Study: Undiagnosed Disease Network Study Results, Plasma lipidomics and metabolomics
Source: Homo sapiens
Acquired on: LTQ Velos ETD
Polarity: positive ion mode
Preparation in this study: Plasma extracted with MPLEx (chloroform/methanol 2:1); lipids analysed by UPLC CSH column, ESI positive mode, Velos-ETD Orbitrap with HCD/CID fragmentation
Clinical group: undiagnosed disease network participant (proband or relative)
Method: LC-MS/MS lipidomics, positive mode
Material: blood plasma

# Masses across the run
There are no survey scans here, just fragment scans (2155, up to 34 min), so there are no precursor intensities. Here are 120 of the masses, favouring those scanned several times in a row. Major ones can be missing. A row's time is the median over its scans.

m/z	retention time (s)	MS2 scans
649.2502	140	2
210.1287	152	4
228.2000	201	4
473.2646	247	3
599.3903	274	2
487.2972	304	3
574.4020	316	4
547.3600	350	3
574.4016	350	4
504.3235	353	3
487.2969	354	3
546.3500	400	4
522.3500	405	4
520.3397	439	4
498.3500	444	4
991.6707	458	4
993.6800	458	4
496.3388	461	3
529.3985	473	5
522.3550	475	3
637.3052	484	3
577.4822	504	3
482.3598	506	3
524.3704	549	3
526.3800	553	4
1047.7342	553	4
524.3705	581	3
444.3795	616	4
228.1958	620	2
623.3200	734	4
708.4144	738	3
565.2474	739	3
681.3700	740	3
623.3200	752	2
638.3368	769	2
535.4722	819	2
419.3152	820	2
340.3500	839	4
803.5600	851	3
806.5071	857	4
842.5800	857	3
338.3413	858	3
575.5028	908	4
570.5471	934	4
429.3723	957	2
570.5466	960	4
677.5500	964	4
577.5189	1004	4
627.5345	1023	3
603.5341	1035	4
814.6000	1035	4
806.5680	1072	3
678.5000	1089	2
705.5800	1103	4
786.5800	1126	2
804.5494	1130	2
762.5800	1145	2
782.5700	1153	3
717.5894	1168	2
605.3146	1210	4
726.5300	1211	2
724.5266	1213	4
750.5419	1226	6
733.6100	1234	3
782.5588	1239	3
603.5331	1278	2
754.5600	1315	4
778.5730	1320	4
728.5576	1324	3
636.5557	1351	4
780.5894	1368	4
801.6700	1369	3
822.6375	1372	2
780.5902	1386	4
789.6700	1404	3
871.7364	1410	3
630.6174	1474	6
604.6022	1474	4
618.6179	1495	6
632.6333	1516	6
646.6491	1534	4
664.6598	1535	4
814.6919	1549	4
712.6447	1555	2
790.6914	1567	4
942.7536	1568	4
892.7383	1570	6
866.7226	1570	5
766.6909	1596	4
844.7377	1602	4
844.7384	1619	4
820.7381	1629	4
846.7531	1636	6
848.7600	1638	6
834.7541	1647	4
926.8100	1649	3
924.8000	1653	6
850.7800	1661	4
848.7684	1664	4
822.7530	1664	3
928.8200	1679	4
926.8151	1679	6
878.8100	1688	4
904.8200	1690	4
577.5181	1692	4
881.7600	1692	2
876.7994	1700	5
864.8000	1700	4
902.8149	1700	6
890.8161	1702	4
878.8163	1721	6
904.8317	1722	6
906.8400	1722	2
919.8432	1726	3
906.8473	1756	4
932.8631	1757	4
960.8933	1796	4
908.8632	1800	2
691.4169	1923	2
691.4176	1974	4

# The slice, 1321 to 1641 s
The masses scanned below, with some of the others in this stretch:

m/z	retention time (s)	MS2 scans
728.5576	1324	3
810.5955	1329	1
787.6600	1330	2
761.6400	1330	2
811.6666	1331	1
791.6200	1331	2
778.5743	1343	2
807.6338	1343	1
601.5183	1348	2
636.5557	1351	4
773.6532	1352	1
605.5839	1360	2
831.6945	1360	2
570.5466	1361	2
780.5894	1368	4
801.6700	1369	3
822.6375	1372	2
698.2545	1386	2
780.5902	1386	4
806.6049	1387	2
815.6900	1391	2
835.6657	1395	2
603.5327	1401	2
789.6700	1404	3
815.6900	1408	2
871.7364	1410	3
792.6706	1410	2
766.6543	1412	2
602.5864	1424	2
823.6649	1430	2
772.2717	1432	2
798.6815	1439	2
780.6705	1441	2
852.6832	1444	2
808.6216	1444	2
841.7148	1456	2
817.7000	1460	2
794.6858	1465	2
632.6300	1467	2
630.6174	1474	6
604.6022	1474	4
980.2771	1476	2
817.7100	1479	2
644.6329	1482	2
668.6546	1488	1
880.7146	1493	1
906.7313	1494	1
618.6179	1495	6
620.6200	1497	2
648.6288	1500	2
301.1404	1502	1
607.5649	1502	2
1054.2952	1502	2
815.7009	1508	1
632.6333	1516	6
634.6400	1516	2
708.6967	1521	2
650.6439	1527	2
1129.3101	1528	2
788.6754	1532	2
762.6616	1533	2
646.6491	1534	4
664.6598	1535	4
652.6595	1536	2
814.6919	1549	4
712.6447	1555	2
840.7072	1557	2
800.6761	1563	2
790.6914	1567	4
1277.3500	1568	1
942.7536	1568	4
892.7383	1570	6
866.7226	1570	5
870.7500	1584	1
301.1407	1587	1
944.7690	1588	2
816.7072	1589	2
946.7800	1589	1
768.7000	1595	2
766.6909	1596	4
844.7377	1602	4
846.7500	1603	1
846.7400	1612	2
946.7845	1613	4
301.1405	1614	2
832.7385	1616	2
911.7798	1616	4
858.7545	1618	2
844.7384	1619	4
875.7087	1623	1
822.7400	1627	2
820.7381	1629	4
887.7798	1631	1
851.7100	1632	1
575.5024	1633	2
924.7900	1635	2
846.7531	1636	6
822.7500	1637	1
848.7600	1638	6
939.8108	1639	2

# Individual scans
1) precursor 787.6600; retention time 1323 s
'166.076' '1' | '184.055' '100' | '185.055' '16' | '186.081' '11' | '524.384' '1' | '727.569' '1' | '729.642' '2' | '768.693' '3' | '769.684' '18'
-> Tentative composition C45H90N2O6P+. The selected precursor is its M+2 isotope peak.

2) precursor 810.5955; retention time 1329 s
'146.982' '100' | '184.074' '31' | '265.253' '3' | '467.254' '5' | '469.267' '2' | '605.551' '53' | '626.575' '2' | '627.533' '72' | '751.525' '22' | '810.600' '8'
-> Tentative composition C44H86NNaO8P+. A better scan would help confirm this.
Peaks: 810.600: precursor; 751.525: C41H77NaO8P+ (C3H9N lost); 627.533: C39H72NaO4+; 605.551: C39H73O4+; 467.254: C23H41NaO6P+; 146.982: C2H5NaO4P+

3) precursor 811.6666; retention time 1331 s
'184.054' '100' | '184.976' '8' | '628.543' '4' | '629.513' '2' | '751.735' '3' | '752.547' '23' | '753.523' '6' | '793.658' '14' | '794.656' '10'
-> Tentative composition C47H92N2O6P+. A better scan would help confirm this.

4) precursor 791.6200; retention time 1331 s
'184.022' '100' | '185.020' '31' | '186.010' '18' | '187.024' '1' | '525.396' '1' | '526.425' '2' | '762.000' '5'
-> Tentative composition C47H84NO8+.

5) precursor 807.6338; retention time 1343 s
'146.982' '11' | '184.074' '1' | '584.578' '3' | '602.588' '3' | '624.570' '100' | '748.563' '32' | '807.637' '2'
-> A weak lead: SM 40:2;O2, C45H89N2O6P, [M+Na]+.
Peaks: 807.637: precursor; 748.563: C42H80NNaO6P+ (C3H9N lost); 146.982: C2H5NaO4P+

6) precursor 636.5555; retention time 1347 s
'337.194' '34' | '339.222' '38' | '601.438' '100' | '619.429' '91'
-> The ion is C39H74NO5+. A better scan would help confirm this. Some main peaks are unassigned, so the spectrum may be mixed.

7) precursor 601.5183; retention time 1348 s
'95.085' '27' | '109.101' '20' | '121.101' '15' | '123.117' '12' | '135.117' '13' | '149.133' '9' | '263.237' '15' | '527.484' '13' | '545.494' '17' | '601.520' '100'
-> Tentative composition C39H69O4+.
Peaks: 601.520: precursor; 545.494: C36H65O3+ (C3H4O lost); 527.484: C36H63O2+ (C3H6O2 lost); 263.237: C18H31O+; 149.133: C11H17+; 135.117: C10H15+; 123.117: C9H15+; 121.101: C9H13+; 109.101: C8H13+; 95.085: C7H11+

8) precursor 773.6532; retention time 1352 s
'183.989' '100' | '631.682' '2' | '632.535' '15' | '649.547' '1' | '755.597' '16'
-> A weak lead: SM 39:1;O2, C44H89N2O6P, [M+H]+. A better scan would help confirm this.

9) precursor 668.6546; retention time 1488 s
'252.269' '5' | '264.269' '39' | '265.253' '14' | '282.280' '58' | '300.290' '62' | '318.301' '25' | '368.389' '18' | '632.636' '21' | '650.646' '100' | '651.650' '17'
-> Probably Cer 42:0;O3, C42H85NO4, as [M+H]+.
Peaks: 650.646: C42H84NO3+ (H2O lost); 632.636: C42H82NO2+ (2 H2O lost); 368.389: C24H50NO+; 318.301: C18H40NO3+; 300.290: C18H38NO2+; 282.280: C18H36NO+; 265.253: C18H33O+; 264.269: C18H34N+; 252.269: C17H34N+

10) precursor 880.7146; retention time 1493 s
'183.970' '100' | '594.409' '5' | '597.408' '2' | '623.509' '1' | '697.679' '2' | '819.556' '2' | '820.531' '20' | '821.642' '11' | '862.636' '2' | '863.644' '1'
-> The ion is C52H99NO7P+. A better scan would help confirm this. Some main peaks are unassigned, so the spectrum may be mixed.

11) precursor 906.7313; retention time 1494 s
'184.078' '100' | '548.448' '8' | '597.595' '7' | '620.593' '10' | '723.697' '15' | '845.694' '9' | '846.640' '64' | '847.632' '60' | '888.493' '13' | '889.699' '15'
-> Tentative composition C54H101NO7P+. A better scan would help confirm this. Some main peaks are unassigned, so the spectrum may be mixed.

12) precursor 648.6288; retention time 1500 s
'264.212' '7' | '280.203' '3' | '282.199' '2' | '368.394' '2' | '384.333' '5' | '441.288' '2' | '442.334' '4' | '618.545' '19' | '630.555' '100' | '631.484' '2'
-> The ion is C42H82NO3+. A better scan would help confirm this. Some main peaks are unassigned, so the spectrum may be mixed.

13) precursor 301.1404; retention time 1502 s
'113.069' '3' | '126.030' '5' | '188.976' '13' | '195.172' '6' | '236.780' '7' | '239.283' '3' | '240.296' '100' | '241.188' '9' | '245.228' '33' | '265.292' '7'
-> The ion is C16H22NaO4+. This ion alone may not settle the call. Some main peaks are unassigned, so the spectrum may be mixed.

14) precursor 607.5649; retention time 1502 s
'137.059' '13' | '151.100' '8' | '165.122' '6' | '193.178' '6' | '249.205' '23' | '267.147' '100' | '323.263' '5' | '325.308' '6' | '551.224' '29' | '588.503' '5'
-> The ion is C39H75O4+. A better scan would help confirm this.

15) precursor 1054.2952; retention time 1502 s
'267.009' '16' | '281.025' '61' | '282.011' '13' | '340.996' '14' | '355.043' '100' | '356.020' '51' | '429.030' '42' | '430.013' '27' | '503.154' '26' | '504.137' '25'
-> Likely siloxane background ion. A better scan would help confirm this.

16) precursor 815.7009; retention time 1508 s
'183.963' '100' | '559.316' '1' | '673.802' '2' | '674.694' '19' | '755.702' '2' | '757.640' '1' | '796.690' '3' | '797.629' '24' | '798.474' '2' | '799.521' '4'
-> Tentative composition C47H96N2O6P+. A better scan would help confirm this. Some main peaks are unassigned, so the spectrum may be mixed.

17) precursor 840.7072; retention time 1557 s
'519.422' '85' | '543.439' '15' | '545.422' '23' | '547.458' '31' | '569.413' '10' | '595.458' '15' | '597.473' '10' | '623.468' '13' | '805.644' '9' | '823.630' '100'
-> Tentative composition C53H94NO6+. Some main peaks are unassigned, so the spectrum may be mixed.

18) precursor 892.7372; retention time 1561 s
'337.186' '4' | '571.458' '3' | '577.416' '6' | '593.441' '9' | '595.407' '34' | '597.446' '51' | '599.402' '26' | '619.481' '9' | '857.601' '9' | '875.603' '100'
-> Tentative composition C57H98NO6+. Some main peaks are unassigned, so the spectrum may be mixed.

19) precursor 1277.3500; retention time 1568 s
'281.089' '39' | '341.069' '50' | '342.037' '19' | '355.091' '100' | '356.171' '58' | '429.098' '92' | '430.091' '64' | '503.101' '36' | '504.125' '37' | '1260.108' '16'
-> Likely siloxane background ion. A better scan would help confirm this.

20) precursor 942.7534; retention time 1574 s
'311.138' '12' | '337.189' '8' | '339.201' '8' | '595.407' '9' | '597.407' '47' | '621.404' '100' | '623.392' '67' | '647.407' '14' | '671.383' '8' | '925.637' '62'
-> Tentative composition C61H100NO6+.

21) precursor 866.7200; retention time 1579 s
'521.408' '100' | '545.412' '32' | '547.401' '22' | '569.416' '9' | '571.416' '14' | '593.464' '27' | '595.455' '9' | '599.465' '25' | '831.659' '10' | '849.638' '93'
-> Tentative composition C55H96NO6+.

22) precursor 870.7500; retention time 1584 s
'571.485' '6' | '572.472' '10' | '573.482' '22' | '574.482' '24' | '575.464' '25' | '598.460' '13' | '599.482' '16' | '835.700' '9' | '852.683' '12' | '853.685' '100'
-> Tentative composition C55H100NO6+. A better scan would help confirm this. Some main peaks are unassigned, so the spectrum may be mixed.

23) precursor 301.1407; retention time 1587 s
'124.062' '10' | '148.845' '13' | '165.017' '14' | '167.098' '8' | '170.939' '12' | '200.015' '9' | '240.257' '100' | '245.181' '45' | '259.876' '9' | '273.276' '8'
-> Tentative composition C16H22NaO4+. A better scan would help confirm this. Some main peaks are unassigned, so the spectrum may be mixed.

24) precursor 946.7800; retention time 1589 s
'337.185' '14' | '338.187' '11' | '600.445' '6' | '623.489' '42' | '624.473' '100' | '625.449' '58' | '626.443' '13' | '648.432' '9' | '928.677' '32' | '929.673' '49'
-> Tentative composition C61H102NO6+. The selected precursor is its M+2 isotope peak.

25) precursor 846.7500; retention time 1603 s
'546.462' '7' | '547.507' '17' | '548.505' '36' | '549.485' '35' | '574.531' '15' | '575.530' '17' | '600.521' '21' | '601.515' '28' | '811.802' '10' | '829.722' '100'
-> Tentative composition C53H100NO6+. A better scan would help confirm this.

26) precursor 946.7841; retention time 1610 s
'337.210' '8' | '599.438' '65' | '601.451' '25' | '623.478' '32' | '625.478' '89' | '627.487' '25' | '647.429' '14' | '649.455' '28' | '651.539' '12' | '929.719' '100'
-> Tentative composition C61H104NO6+. Some main peaks are unassigned, so the spectrum may be mixed.

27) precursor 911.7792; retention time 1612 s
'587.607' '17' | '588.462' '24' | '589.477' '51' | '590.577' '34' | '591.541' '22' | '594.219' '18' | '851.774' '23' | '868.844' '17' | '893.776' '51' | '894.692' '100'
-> Tentative composition C57H103N2O6+. This ion alone may not settle the call.

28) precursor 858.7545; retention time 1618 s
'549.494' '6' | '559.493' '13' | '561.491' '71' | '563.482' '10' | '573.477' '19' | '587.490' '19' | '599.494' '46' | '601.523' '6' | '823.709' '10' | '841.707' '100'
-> Tentative composition C54H100NO6+.

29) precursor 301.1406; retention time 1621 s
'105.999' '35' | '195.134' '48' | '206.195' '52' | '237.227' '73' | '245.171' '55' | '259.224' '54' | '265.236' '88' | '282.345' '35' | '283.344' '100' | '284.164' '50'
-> Tentative composition C16H22NaO4+. Some main peaks are unassigned, so the spectrum may be mixed.

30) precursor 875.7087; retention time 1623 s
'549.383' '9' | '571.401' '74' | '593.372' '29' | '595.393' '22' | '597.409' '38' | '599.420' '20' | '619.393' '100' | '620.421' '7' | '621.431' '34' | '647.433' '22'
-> Tentative composition C55H96NaO6+. A better scan would help confirm this.

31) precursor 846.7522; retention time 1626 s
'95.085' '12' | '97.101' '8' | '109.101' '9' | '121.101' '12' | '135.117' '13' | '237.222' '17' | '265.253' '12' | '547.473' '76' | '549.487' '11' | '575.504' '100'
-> Lipid: TG 50:3 (C53H96O6, [M+NH4]+). Sum composition; the individual chains are not resolved.
Peaks: 575.504: C37H67O4+; 549.487: C35H65O4+; 547.473: C35H63O4+; 265.253: C18H33O+; 237.222: C16H29O+; 135.117: C10H15+; 121.101: C9H13+; 109.101: C8H13+; 97.101: C7H13+; 95.085: C7H11+

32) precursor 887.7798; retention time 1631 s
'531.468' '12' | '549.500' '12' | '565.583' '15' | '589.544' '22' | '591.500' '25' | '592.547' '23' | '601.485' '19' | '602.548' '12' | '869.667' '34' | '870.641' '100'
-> Tentative composition C55H103N2O6+. This ion alone may not settle the call.

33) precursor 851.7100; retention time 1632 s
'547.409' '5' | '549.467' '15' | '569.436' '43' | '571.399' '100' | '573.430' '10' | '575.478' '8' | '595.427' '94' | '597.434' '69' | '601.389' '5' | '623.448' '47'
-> Comes out with scan 31, and the two masses fit one molecule, C53H96O6, as [M+NH4]+ there and [M+Na]+ here. That would make the ion C53H96NaO6+.

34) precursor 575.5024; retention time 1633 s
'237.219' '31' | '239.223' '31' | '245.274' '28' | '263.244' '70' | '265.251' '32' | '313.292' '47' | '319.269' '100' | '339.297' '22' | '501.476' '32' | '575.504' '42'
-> The ion is C37H67O4+. A better scan would help confirm this. Some main peaks are unassigned, so the spectrum may be mixed.

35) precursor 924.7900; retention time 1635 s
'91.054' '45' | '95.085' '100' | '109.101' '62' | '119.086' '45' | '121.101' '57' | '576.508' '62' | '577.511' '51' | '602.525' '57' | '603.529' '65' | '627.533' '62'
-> The ion is C59H104NO6+. Likely class: Glycerolipids. The selected precursor is its M+2 isotope peak.

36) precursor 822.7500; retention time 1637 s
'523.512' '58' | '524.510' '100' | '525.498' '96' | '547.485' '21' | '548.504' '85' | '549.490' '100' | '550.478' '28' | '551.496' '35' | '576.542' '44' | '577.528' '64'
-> Tentative composition C51H100NO6+. A better scan would help confirm this.

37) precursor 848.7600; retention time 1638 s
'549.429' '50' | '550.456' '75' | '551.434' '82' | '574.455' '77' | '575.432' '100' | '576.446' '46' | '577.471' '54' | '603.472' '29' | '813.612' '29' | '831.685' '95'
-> Tentative composition C53H100NO6+. The selected precursor is its M+2 isotope peak.

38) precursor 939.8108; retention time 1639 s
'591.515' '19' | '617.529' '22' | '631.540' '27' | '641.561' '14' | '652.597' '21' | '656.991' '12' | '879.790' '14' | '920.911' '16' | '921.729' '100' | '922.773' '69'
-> Tentative composition C59H107N2O6+. This ion alone may not settle the call.

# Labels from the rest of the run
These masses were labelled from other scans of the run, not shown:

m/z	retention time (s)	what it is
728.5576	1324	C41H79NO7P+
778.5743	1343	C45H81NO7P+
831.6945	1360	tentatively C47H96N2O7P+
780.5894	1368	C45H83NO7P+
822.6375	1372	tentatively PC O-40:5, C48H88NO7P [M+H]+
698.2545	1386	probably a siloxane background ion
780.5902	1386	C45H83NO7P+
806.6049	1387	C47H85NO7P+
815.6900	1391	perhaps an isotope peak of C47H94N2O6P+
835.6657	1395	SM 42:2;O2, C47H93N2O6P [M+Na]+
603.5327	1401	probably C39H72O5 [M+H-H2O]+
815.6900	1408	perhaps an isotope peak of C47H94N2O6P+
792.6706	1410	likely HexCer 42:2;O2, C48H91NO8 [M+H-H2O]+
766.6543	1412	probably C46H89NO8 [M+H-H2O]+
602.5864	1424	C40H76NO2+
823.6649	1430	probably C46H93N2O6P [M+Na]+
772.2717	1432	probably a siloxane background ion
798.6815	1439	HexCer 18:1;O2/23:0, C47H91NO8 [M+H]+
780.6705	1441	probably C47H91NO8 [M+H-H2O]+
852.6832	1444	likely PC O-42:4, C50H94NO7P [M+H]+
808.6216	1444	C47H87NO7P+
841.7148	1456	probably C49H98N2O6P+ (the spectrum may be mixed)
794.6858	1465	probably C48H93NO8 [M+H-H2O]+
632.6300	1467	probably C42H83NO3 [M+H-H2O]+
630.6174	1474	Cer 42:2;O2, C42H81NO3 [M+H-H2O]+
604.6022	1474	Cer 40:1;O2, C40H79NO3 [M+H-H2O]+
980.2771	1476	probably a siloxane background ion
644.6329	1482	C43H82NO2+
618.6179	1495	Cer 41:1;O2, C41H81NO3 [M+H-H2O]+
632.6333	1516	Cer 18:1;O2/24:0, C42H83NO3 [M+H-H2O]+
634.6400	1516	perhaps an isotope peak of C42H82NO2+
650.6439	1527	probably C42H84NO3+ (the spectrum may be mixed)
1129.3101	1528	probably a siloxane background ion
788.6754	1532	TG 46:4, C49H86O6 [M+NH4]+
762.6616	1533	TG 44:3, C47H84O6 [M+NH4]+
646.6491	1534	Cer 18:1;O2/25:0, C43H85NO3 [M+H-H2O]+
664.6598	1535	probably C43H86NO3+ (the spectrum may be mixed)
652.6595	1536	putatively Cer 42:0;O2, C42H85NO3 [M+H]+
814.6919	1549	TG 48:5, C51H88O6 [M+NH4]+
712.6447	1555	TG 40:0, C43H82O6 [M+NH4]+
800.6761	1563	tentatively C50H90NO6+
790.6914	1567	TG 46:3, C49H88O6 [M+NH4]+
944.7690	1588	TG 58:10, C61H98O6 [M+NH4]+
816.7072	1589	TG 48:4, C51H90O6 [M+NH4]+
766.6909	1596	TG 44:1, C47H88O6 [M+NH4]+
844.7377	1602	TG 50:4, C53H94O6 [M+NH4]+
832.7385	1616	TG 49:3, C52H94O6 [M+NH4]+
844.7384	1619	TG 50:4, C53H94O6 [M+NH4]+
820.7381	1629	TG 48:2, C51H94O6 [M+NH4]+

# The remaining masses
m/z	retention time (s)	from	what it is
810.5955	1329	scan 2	tentatively C44H86NNaO8P+
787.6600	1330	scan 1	perhaps an isotope peak of C45H90N2O6P+
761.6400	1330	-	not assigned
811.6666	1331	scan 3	tentatively C47H92N2O6P+
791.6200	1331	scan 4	perhaps an isotope peak of C47H84NO8+
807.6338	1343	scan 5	tentatively SM 40:2;O2, C45H89N2O6P [M+Na]+
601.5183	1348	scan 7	tentatively C39H69O4+
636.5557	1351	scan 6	probably C39H74NO5+ (the spectrum may be mixed)
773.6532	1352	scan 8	tentatively SM 39:1;O2, C44H89N2O6P [M+H]+
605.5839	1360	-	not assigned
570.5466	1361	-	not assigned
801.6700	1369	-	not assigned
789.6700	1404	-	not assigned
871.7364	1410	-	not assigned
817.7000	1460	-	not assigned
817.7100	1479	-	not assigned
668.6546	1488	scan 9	likely Cer 42:0;O3, C42H85NO4 [M+H]+
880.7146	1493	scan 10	probably C52H99NO7P+ (the spectrum may be mixed)
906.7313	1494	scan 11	tentatively C54H101NO7P+ (the spectrum may be mixed)
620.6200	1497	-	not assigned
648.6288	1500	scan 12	probably C42H82NO3+ (the spectrum may be mixed)
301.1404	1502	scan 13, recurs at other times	probably C16H22NaO4+ (the spectrum may be mixed) (perhaps background, or a peak's tail)
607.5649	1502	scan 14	probably C39H75O4+
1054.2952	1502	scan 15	probably a siloxane background ion
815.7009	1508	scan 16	tentatively C47H96N2O6P+ (the spectrum may be mixed)
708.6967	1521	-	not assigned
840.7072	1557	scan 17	tentatively C53H94NO6+ (the spectrum may be mixed)
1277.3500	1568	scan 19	probably a siloxane background ion
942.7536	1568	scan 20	tentatively C61H100NO6+
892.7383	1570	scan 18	tentatively C57H98NO6+ (the spectrum may be mixed)
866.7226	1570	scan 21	tentatively C55H96NO6+
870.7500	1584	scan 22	tentatively C55H100NO6+ (the spectrum may be mixed)
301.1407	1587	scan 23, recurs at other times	tentatively C16H22NaO4+ (the spectrum may be mixed) (perhaps background, or a peak's tail)
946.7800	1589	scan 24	perhaps an isotope peak of C61H102NO6+
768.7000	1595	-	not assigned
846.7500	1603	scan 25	tentatively C53H100NO6+
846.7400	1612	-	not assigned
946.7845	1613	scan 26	tentatively C61H104NO6+ (the spectrum may be mixed)
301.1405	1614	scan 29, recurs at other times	tentatively C16H22NaO4+ (the spectrum may be mixed) (perhaps background, or a peak's tail)
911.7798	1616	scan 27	tentatively C57H103N2O6+
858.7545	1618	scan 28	tentatively C54H100NO6+
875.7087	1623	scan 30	tentatively C55H96NaO6+
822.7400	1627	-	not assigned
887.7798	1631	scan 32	tentatively C55H103N2O6+
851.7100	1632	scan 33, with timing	probably [M+Na]+ of the molecule that gives 846.7531 (TG 50:3)
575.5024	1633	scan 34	probably C37H67O4+ (the spectrum may be mixed)
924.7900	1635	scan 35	perhaps an isotope peak of C59H104NO6+
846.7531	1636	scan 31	TG 50:3, C53H96O6 [M+NH4]+
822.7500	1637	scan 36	tentatively C51H100NO6+
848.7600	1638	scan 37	perhaps an isotope peak of C53H100NO6+
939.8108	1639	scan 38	tentatively C59H107N2O6+

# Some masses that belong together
- At 1636 s, 2 masses probably come from one molecule, TG 50:3 (C53H96O6): 846.7531 [M+NH4]+ and 851.7100 [M+Na]+.